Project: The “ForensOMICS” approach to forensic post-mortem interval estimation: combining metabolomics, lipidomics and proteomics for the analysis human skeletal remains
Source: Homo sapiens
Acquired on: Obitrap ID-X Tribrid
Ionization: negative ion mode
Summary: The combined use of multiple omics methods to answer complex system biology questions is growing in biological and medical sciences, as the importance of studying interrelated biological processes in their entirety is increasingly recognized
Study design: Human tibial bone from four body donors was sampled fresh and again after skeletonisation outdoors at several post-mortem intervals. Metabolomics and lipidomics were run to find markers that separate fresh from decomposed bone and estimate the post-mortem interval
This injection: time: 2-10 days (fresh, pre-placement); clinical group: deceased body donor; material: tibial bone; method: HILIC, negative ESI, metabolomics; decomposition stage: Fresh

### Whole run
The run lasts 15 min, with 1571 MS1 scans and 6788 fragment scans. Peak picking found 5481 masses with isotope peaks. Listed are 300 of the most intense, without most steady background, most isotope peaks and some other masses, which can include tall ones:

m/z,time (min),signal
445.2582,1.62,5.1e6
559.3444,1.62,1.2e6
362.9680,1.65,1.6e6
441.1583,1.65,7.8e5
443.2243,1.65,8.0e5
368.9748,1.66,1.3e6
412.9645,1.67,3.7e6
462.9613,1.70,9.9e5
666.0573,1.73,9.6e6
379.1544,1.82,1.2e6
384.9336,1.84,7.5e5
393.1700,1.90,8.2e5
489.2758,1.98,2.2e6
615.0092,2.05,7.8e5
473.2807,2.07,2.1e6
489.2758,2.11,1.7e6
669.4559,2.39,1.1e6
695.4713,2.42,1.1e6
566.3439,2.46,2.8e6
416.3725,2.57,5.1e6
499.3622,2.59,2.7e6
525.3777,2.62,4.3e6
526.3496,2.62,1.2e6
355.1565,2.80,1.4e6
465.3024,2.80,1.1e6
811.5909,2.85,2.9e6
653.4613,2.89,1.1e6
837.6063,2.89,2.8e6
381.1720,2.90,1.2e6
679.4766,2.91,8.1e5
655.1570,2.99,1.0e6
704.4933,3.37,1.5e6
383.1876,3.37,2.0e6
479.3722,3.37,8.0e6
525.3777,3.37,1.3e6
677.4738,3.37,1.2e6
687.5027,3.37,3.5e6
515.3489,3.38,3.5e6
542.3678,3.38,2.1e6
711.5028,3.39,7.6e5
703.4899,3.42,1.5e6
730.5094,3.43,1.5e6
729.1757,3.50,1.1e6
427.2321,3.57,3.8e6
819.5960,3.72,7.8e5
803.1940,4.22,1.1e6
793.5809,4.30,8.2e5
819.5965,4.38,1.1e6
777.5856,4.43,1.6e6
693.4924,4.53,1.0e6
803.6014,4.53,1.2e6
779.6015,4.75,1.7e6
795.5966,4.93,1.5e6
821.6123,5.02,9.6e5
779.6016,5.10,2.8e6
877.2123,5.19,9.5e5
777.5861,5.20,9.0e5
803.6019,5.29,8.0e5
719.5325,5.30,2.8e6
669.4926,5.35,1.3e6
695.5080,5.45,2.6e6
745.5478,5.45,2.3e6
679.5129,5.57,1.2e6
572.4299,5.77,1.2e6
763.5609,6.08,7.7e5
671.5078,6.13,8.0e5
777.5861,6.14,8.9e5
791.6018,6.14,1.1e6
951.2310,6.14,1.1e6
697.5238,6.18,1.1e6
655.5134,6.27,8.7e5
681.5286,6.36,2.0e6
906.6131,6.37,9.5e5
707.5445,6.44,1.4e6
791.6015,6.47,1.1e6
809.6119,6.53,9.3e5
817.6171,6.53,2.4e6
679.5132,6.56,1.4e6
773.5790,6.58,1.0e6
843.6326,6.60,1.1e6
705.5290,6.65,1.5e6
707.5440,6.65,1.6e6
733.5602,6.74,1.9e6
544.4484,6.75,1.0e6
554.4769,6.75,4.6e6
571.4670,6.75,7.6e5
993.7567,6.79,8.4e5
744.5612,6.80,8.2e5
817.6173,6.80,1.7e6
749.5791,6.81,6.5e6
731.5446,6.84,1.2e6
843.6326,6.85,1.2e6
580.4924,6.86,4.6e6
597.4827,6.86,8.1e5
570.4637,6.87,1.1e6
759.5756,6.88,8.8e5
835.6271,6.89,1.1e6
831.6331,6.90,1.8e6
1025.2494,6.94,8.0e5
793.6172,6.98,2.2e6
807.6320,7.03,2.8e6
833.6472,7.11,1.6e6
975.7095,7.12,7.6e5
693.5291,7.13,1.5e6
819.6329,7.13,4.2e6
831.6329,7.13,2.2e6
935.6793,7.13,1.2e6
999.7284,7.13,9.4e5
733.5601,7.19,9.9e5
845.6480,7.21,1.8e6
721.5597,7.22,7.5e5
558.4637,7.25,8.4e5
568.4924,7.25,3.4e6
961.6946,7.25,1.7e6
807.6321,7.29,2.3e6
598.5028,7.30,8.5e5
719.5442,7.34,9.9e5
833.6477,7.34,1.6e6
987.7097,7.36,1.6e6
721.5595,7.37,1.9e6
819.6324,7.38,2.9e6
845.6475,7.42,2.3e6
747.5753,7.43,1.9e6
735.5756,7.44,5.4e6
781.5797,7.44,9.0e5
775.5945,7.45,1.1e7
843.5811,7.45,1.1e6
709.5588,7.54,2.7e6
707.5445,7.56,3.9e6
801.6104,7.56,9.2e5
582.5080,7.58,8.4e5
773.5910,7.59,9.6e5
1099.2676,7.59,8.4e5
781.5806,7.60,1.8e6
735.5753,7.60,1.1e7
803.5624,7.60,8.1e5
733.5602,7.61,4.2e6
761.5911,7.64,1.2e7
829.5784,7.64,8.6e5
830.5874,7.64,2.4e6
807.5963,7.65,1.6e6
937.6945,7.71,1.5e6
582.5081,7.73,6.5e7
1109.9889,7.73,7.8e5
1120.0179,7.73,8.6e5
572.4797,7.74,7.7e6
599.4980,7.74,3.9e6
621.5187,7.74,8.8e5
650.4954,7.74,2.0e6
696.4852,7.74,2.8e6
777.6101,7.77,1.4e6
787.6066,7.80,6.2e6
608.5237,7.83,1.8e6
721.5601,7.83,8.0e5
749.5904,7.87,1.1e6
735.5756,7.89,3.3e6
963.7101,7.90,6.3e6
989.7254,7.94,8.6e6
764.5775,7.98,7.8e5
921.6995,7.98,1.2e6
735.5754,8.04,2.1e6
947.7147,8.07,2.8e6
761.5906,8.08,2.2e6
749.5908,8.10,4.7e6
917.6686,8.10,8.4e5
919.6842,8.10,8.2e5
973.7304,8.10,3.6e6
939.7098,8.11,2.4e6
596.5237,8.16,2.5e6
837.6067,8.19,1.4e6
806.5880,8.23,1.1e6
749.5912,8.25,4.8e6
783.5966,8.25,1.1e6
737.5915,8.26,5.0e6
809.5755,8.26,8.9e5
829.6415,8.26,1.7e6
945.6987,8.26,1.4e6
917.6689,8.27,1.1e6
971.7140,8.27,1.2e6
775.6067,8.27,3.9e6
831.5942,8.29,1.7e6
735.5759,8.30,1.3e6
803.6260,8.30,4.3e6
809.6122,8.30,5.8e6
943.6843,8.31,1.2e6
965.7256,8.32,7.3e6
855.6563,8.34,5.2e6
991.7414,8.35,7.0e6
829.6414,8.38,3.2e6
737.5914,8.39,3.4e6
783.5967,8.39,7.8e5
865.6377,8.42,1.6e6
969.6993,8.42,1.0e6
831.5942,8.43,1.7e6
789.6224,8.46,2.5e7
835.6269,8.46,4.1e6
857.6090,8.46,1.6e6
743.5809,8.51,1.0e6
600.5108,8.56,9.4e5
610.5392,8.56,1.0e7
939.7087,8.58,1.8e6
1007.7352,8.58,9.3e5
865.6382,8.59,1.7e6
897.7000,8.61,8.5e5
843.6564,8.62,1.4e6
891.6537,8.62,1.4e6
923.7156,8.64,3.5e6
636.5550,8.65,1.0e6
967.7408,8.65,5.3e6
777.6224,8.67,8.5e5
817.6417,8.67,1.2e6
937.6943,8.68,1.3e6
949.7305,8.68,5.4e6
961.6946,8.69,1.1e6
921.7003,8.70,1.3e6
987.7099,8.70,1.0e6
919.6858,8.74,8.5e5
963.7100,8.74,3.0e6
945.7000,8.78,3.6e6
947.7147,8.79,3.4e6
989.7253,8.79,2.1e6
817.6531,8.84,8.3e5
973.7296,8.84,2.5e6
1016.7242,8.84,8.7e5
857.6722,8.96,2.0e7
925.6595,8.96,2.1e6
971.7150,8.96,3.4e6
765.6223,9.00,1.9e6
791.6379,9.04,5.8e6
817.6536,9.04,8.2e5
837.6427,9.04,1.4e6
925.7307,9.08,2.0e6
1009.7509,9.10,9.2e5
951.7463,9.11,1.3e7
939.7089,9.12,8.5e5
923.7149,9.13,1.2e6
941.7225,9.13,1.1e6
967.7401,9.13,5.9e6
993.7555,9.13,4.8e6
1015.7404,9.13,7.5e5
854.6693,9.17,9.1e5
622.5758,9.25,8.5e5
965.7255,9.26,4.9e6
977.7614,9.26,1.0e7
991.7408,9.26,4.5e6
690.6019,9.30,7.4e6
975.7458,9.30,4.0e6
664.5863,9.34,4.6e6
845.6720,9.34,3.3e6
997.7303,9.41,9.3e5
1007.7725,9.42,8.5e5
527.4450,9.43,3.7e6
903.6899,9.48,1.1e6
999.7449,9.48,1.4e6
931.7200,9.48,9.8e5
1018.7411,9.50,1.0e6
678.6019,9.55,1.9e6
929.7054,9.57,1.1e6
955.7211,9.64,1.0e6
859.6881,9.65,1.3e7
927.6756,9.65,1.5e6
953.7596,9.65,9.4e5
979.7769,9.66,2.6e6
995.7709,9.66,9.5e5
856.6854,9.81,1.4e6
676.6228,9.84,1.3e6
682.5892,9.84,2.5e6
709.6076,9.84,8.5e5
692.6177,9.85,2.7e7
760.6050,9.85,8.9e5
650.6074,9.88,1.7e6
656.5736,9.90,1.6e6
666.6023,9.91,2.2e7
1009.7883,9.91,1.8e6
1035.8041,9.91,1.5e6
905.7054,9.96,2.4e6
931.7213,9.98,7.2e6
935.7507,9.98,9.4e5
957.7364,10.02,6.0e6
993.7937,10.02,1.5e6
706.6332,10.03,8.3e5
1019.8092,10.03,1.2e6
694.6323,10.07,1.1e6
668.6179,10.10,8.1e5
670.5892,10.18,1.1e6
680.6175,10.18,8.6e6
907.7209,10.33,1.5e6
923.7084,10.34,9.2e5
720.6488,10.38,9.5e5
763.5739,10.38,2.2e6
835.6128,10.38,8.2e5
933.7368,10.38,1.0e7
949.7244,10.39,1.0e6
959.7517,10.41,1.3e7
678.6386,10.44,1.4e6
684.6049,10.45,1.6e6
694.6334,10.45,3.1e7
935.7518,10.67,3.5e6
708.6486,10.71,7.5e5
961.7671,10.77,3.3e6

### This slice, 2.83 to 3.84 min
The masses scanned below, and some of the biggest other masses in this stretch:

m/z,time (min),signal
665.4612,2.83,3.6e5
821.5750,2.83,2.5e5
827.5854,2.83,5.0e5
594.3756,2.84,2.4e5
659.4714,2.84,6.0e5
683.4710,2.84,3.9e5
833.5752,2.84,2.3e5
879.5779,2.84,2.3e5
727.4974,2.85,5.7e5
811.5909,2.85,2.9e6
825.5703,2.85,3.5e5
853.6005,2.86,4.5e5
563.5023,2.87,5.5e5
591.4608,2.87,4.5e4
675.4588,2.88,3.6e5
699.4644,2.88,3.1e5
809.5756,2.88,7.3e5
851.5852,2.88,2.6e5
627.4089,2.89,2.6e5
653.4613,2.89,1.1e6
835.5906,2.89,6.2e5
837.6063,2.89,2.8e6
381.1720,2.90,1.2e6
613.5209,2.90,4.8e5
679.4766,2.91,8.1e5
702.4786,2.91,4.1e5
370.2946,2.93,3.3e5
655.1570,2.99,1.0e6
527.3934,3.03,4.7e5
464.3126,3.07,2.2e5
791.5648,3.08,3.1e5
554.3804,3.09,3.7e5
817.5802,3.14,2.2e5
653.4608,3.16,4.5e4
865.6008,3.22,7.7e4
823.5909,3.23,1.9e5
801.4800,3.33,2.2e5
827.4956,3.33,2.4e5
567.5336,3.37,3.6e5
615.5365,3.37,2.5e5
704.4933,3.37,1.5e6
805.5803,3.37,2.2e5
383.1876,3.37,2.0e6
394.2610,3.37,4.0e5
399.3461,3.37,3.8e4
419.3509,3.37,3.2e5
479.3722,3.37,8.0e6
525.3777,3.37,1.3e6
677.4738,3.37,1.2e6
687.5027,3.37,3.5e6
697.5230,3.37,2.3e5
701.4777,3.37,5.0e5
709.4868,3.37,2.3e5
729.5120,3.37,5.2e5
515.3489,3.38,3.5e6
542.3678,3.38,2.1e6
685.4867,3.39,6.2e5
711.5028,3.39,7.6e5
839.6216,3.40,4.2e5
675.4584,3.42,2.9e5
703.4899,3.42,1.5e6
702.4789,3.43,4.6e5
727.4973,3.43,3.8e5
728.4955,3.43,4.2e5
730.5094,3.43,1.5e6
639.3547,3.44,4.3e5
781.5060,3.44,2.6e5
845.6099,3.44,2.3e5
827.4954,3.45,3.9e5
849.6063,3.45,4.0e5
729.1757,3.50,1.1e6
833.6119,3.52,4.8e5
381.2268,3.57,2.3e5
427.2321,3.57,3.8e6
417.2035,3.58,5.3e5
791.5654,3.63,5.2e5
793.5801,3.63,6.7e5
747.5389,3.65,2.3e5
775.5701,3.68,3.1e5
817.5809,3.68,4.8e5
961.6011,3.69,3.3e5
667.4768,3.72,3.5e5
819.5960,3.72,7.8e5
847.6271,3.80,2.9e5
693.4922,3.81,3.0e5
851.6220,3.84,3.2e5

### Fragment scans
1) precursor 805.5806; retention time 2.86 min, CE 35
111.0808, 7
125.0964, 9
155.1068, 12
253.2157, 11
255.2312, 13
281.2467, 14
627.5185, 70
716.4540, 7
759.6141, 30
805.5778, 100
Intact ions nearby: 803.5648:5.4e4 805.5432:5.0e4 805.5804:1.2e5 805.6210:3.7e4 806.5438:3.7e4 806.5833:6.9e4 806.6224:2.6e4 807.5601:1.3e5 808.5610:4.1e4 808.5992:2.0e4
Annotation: Tentative composition C47H81O10-. Another ion of the same compound would help confirm this.

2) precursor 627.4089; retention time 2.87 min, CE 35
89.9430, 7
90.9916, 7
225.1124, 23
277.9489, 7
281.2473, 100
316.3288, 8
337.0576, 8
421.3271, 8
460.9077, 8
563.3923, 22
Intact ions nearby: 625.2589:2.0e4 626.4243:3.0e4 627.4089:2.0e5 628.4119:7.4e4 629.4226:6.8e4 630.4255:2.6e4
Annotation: Likely formula C33H58O8 ([M+HCOO]-, ion C34H59O10-).

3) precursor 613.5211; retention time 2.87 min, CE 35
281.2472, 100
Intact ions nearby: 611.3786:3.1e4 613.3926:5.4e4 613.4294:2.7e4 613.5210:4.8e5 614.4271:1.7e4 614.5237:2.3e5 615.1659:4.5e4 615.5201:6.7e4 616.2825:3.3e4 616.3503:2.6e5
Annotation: Tentative composition C40H69O4-.

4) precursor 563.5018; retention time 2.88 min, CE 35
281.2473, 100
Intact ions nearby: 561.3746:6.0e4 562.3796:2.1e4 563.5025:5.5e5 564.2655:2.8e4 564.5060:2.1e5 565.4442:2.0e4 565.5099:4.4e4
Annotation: Tentative composition C36H67O4-.

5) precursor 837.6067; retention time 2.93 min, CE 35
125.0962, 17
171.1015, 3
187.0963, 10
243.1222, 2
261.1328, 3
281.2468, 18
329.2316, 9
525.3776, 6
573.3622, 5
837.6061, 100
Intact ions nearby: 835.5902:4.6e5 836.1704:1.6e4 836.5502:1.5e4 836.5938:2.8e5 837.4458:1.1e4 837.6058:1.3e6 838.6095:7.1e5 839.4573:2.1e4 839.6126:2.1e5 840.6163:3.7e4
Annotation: Likely formula C48H86O11 ([M-H]-, ion C48H85O11-).

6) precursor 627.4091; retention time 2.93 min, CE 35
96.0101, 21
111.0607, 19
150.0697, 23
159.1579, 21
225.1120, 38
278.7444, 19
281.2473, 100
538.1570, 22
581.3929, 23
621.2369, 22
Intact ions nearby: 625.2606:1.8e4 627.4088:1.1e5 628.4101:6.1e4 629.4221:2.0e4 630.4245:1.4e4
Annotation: Ion formula C34H59O10-; adduct and structure open. A better scan would help confirm this.

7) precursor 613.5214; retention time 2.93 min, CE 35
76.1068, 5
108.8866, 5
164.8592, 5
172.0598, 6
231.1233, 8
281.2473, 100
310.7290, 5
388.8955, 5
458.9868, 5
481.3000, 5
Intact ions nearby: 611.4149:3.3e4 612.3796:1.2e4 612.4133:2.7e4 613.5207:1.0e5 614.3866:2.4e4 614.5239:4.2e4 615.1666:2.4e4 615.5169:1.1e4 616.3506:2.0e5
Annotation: Tentative composition C40H69O4-. A better scan would help confirm this.

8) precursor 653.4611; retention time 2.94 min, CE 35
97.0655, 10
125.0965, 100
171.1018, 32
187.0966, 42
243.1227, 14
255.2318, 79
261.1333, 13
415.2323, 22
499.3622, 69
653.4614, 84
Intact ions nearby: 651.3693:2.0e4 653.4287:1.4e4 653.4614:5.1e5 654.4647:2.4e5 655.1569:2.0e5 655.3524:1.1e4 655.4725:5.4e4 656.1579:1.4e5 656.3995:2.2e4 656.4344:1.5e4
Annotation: Tentative composition C37H65O9-.

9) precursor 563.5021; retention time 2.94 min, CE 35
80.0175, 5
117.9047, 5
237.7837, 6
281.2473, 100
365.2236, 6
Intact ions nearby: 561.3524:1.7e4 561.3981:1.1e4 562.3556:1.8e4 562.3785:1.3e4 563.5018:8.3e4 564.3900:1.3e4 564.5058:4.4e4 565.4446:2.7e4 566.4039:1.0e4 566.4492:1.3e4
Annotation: Tentative composition C36H67O4-.

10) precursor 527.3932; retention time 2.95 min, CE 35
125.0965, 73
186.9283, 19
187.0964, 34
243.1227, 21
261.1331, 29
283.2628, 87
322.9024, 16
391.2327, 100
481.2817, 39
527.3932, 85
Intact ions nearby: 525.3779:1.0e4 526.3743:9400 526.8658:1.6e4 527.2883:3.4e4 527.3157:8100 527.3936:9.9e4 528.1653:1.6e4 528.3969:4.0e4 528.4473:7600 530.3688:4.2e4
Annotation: Ion formula C30H55O7-; adduct and structure open. Likely class: Glycerolipids.

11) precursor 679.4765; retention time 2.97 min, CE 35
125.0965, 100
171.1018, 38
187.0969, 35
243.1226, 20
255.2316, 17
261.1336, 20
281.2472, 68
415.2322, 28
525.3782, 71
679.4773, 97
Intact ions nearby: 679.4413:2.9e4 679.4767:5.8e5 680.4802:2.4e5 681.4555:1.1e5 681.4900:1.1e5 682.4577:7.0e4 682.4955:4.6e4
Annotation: Tentative composition C39H67O9-.

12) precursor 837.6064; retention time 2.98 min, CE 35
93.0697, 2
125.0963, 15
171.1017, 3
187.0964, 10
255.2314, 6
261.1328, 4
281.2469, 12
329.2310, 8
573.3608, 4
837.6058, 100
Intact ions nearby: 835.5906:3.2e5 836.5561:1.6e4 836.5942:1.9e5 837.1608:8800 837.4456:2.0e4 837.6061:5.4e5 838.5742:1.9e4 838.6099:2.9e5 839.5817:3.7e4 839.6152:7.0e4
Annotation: Likely formula C48H86O11 ([M-H]-, ion C48H85O11-).

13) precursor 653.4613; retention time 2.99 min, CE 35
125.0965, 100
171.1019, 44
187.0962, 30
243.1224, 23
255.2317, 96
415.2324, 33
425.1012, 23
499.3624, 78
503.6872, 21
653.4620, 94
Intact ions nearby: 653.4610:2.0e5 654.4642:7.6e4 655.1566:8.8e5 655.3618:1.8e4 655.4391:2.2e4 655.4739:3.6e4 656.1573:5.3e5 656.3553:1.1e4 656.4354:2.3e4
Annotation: Tentative composition C37H65O9-.

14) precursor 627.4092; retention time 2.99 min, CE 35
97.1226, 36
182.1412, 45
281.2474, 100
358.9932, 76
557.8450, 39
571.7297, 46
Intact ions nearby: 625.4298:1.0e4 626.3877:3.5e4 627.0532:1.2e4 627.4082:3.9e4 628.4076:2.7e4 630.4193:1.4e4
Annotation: Ion formula C34H59O10-; adduct and structure open. A better scan would help confirm this. Some main peaks are unassigned, so the spectrum may be mixed.

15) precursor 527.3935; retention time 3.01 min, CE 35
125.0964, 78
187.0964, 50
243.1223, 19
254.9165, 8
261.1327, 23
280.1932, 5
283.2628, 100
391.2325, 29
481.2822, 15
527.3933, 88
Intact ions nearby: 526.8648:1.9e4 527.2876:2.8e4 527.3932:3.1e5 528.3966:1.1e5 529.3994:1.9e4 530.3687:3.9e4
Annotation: Tentative composition C30H55O7-.

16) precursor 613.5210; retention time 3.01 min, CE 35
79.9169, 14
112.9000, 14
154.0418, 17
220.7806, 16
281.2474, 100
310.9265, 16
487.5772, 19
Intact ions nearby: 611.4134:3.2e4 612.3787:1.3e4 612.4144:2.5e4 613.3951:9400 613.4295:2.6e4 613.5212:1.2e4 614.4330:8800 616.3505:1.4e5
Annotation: Likely formula C40H70O4 ([M-H]-, ion C40H69O4-). A better scan would help confirm this. The spectrum may be mixed.
Ranked candidates for C40H70O4 [M-H]-: 9-[(Z)-octadec-9-enoyl]oxydocosa-10,13,16-trienoic acid, CCCCCC=CCC=CCC=CC(CCCCCCCC(=O)O)OC(=O)CCCCCCCC=CCCCCCCCC 0.27 | 4-octadec-9-enoyloxybut-2-ynyl octadec-9-enoate, CCCCCCCCC=CCCCCCCCC(=O)OCC#CCOC(=O)CCCCCCCC=CCCCCCCCC 0.05 | CCCCCC=CCC=CCC=CCC=CCCCCCC(=O)OC(CCCCCCCCC)CCCCCCCC(=O)O 0.04 | other 0.64

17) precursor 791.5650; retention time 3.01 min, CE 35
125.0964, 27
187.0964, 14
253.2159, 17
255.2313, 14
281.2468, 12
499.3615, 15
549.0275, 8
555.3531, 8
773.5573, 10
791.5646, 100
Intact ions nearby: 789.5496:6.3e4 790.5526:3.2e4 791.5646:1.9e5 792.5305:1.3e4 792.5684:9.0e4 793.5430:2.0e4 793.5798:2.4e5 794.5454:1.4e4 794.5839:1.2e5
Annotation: Losses from the precursor: H2O to 773.5573. Tentative composition C46H79O10-.

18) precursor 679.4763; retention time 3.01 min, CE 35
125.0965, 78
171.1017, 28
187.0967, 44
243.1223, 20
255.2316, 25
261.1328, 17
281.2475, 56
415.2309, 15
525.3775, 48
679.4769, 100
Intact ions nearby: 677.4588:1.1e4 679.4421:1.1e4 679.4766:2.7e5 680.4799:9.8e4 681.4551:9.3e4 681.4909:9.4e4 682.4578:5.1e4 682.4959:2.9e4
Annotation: Tentative composition C39H67O9-.

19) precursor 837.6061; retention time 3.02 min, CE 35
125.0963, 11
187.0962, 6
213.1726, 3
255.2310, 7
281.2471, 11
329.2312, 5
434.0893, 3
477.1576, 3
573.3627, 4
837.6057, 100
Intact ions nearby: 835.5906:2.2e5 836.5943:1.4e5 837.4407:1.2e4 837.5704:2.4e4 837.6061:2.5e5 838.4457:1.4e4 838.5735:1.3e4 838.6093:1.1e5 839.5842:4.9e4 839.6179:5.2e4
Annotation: Likely formula C48H86O11 ([M-H]-, ion C48H85O11-).

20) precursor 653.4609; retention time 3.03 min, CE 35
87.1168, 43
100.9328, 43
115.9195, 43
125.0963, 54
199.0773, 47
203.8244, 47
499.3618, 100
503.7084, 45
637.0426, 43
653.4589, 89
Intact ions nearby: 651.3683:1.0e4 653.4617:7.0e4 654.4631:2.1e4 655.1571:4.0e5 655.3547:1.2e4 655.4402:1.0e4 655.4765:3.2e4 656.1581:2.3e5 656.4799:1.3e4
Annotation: Ion formula C37H65O9-; adduct and structure open. A better scan would help confirm this.

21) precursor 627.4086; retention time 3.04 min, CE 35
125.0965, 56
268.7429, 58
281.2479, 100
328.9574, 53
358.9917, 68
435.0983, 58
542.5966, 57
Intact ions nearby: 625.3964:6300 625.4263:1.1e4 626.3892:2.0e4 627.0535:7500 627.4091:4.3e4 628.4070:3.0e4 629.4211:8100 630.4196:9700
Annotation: Ion formula C34H59O10-; adduct and structure open. A better scan would help confirm this. Some main peaks are unassigned, so the spectrum may be mixed.

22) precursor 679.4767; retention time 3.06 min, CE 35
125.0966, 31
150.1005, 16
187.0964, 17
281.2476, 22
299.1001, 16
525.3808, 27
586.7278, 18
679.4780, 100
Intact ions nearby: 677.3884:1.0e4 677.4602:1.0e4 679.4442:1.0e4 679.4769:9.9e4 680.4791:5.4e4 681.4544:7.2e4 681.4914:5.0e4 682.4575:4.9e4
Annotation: Tentative composition C39H67O9-.

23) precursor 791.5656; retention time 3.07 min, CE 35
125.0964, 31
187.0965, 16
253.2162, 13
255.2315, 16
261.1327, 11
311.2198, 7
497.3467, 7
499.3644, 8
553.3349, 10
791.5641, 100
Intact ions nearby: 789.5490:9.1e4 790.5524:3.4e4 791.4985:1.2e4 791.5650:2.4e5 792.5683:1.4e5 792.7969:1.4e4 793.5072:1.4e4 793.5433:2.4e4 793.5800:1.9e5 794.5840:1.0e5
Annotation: Tentative composition C46H79O10-.

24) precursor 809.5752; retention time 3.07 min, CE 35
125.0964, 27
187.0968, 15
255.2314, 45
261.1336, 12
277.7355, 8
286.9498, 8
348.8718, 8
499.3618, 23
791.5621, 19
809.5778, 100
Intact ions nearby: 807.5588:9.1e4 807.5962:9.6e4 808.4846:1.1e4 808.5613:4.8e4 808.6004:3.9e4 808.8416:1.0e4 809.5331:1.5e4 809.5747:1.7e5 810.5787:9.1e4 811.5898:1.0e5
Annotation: Losses from the precursor: H2O to 791.5621. Tentative composition C46H81O11-. Another ion of the same compound would help confirm this.

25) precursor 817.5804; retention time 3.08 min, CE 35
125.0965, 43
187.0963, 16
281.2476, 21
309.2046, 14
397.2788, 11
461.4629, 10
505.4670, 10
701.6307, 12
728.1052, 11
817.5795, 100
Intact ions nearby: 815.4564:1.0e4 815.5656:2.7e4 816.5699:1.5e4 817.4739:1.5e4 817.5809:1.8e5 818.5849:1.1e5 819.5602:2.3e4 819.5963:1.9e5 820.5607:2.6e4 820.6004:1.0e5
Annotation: Tentative composition C48H81O10-. The call may need more than this one scan.

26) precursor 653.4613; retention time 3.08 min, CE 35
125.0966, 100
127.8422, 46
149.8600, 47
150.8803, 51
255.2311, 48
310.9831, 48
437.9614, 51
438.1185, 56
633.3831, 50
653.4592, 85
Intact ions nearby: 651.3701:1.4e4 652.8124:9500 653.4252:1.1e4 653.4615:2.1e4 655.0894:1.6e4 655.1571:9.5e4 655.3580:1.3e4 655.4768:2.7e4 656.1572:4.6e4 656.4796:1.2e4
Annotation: Ion formula C37H65O9-; adduct and structure open. A better scan would help confirm this. Some main peaks are unassigned, so the spectrum may be mixed.

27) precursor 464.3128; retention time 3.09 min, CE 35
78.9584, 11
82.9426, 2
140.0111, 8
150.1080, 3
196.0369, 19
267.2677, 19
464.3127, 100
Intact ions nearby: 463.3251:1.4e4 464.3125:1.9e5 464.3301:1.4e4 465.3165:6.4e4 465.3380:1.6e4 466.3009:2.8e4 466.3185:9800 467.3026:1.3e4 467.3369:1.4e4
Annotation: Ion formula C23H47NO6P-; adduct and structure open. Likely class: Glycerophospholipids.

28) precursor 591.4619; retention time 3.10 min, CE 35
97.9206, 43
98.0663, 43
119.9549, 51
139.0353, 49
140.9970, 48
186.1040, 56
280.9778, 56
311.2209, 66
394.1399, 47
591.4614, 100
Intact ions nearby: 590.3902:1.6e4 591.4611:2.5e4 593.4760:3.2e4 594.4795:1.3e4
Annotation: Tentative composition C36H63O6-. A better scan would help confirm this. Some main peaks are unassigned, so the spectrum may be mixed.

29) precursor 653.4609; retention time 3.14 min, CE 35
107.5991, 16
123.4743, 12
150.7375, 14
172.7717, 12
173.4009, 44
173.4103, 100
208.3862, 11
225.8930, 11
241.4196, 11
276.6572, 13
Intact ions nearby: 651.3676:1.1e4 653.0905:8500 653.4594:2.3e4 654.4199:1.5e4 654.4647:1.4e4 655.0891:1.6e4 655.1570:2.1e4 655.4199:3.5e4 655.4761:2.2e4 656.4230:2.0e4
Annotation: Ion formula C37H65O9-; adduct and structure open. A better scan would help confirm this. Some main peaks are unassigned, so the spectrum may be mixed.

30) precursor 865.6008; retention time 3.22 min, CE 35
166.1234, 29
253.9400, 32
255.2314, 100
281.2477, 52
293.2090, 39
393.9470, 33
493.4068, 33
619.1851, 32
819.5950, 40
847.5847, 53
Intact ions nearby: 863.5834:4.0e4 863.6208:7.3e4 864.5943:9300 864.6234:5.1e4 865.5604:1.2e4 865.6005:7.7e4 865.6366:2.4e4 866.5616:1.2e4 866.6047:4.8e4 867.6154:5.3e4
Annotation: Losses from the precursor: H2O to 847.5847, CH2O2 to 819.5950. Ion formula C49H85O12-; adduct and structure open. Another ion of the same compound would help confirm this.

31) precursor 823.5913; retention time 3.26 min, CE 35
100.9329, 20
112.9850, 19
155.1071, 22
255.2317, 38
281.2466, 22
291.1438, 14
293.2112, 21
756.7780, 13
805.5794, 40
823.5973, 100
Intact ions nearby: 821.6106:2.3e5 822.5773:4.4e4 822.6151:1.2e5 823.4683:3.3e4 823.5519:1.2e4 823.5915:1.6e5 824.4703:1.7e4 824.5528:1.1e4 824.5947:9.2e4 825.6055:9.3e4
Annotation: Losses from the precursor: H2O to 805.5794. Formula: undetermined. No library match.

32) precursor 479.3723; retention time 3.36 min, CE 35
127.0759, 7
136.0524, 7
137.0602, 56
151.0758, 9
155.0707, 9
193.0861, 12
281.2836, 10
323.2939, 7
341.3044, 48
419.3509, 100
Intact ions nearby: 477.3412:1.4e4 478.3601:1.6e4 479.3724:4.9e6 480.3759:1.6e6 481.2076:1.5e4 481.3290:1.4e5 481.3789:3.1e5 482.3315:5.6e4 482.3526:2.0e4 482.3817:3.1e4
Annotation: Tentative composition C29H51O5-.

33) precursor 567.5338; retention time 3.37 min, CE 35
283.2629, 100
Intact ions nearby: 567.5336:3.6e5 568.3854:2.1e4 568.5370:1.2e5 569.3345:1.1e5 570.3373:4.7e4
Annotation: Ion formula C36H71O4-; adduct and structure open.

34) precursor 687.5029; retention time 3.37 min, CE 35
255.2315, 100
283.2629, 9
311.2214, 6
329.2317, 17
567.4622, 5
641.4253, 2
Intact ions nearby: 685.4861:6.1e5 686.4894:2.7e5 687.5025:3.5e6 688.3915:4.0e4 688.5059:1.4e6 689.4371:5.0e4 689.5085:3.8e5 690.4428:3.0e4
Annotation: Ion formula C38H71O10-; adduct and structure open.

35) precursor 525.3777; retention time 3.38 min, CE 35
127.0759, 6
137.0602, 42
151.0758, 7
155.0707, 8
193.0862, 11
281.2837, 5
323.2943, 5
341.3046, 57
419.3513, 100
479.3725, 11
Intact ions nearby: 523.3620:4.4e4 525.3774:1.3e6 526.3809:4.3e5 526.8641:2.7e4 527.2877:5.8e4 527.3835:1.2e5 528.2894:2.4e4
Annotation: Comes out with scan 32, and the two masses fit one molecule, C29H52O5, as [M-H]- there and [M+HCOO]- here. So this ion is probably C30H53O7-.

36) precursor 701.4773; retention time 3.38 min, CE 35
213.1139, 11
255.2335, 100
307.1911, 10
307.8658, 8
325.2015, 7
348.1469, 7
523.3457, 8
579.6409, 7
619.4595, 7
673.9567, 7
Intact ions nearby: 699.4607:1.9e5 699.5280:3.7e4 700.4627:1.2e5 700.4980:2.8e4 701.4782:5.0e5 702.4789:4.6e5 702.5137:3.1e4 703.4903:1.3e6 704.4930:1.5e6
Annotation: Formula: undetermined. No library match.

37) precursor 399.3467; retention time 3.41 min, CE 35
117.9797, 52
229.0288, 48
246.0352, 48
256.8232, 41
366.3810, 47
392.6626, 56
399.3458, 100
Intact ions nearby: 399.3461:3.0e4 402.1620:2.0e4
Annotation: Ion formula C24H47O4-; adduct and structure open. A better scan would help confirm this. Some main peaks are unassigned, so the spectrum may be mixed.

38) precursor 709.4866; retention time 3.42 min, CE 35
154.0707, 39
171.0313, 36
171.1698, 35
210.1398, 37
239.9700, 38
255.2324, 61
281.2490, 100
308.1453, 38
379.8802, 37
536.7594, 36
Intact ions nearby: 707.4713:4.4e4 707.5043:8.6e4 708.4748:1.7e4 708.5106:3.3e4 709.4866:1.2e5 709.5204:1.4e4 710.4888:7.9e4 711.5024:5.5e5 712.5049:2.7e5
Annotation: Elutes with scan 34, and the two masses fit one molecule, C37H70O8, as [M+HCOO]- there and [M-H+HCOONa]- here. That would make the ion C38H70NaO10-.

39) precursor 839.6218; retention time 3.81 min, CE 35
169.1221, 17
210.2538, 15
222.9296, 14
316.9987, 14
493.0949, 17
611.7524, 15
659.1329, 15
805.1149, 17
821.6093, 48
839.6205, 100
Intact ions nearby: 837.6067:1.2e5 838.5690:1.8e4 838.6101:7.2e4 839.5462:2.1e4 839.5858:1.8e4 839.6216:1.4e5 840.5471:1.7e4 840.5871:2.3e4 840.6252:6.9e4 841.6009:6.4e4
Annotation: Losses from the precursor: H2O to 821.6093. Tentative composition C48H87O11-. Another ion of the same compound would help confirm this.

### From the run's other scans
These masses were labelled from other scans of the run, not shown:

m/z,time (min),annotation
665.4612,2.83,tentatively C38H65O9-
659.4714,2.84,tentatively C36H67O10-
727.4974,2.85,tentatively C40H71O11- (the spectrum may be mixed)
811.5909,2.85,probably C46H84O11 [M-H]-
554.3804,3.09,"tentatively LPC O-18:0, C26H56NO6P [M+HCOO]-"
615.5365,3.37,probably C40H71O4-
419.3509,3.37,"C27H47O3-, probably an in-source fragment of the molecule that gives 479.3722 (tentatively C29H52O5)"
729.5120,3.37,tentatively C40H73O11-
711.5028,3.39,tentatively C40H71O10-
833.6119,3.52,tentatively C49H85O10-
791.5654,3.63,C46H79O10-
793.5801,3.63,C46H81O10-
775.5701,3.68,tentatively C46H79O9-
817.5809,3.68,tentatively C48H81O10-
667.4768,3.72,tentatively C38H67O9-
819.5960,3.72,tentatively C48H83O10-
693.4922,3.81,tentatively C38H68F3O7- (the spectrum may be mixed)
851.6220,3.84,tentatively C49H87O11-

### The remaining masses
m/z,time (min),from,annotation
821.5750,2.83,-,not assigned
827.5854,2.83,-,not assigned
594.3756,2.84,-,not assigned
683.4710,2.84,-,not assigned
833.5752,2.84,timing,probably [M+Na-2H]- of the molecule that gives 811.5909 (C46H84O11)
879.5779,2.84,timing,probably [M-H+HCOONa]- of the molecule that gives 811.5909 (C46H84O11)
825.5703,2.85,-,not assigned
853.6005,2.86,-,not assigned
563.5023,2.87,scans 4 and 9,tentatively C36H67O4-
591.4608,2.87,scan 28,tentatively C36H63O6- (the spectrum may be mixed)
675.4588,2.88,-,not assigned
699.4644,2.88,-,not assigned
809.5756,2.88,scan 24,tentatively C46H81O11-
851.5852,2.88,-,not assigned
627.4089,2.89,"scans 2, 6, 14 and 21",probably C33H58O8 [M+HCOO]-
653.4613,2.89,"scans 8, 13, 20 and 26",tentatively C37H65O9-
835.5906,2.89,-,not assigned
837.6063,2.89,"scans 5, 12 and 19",probably C48H86O11 [M-H]-
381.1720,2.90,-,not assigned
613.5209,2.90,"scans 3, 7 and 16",probably C40H70O4 [M-H]- (the spectrum may be mixed)
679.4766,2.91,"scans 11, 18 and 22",tentatively C39H67O9-
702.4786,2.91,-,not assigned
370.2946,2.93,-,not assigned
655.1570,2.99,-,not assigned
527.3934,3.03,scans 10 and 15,C30H55O7-
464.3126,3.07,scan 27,C23H47NO6P-
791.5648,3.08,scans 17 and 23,tentatively C46H79O10-
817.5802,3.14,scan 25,tentatively C48H81O10-
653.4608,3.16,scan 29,probably C37H65O9- (the spectrum may be mixed)
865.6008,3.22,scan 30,probably C49H85O12-
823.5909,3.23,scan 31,not assigned
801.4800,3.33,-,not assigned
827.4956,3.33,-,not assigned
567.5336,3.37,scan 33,C36H71O4-
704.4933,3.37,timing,probably [M+NO3]- of the molecule that gives 687.5027 (C37H70O8)
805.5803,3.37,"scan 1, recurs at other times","tentatively C47H81O10- (perhaps background, or a peak's tail)"
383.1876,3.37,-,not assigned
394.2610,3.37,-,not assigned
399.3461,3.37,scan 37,probably C24H47O4- (the spectrum may be mixed)
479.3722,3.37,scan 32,"tentatively C29H51O5-, which with 525.3777, 515.3489, 542.3678 and 419.3509 fits [M-H]- of C29H52O5"
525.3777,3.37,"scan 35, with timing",probably [M+HCOO]- of the molecule that gives 479.3722 (tentatively C29H52O5)
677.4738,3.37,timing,probably [M+Cl]- of the molecule that gives 687.5027 (C37H70O8)
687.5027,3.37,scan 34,"C38H71O10-, which with 677.4738, 704.4933 and 709.4868 fits [M+HCOO]- of C37H70O8"
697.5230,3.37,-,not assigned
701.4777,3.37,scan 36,not assigned
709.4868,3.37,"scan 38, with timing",probably [M-H+HCOONa]- of the molecule that gives 687.5027 (C37H70O8)
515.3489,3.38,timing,probably [M+Cl]- of the molecule that gives 479.3722 (tentatively C29H52O5)
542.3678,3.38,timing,probably [M+NO3]- of the molecule that gives 479.3722 (tentatively C29H52O5)
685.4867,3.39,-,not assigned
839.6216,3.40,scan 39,tentatively C48H87O11-
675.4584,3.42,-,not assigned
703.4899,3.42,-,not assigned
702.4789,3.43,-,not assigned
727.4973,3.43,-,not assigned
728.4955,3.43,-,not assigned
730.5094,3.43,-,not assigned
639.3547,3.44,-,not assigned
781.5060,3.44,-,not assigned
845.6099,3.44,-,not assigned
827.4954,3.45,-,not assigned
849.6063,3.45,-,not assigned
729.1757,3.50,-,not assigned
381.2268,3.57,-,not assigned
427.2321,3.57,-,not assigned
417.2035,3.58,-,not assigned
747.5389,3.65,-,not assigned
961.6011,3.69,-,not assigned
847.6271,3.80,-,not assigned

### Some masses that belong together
- At 2.85 min, 3 masses probably come from one molecule, C46H84O11: 811.5909 [M-H]-, 833.5752 [M+Na-2H]- and 879.5779 [M-H+HCOONa]-.
- At 3.37 min, 5 masses probably come from one molecule, C29H52O5: 479.3722 [M-H]-, 525.3777 [M+HCOO]-, 515.3489 [M+Cl]-, 542.3678 [M+NO3]- and 419.3509 fragment.
- At 3.37 min, 4 masses probably come from one molecule, C37H70O8: 687.5027 [M+HCOO]-, 677.4738 [M+Cl]-, 704.4933 [M+NO3]- and 709.4868 [M-H+HCOONa]-.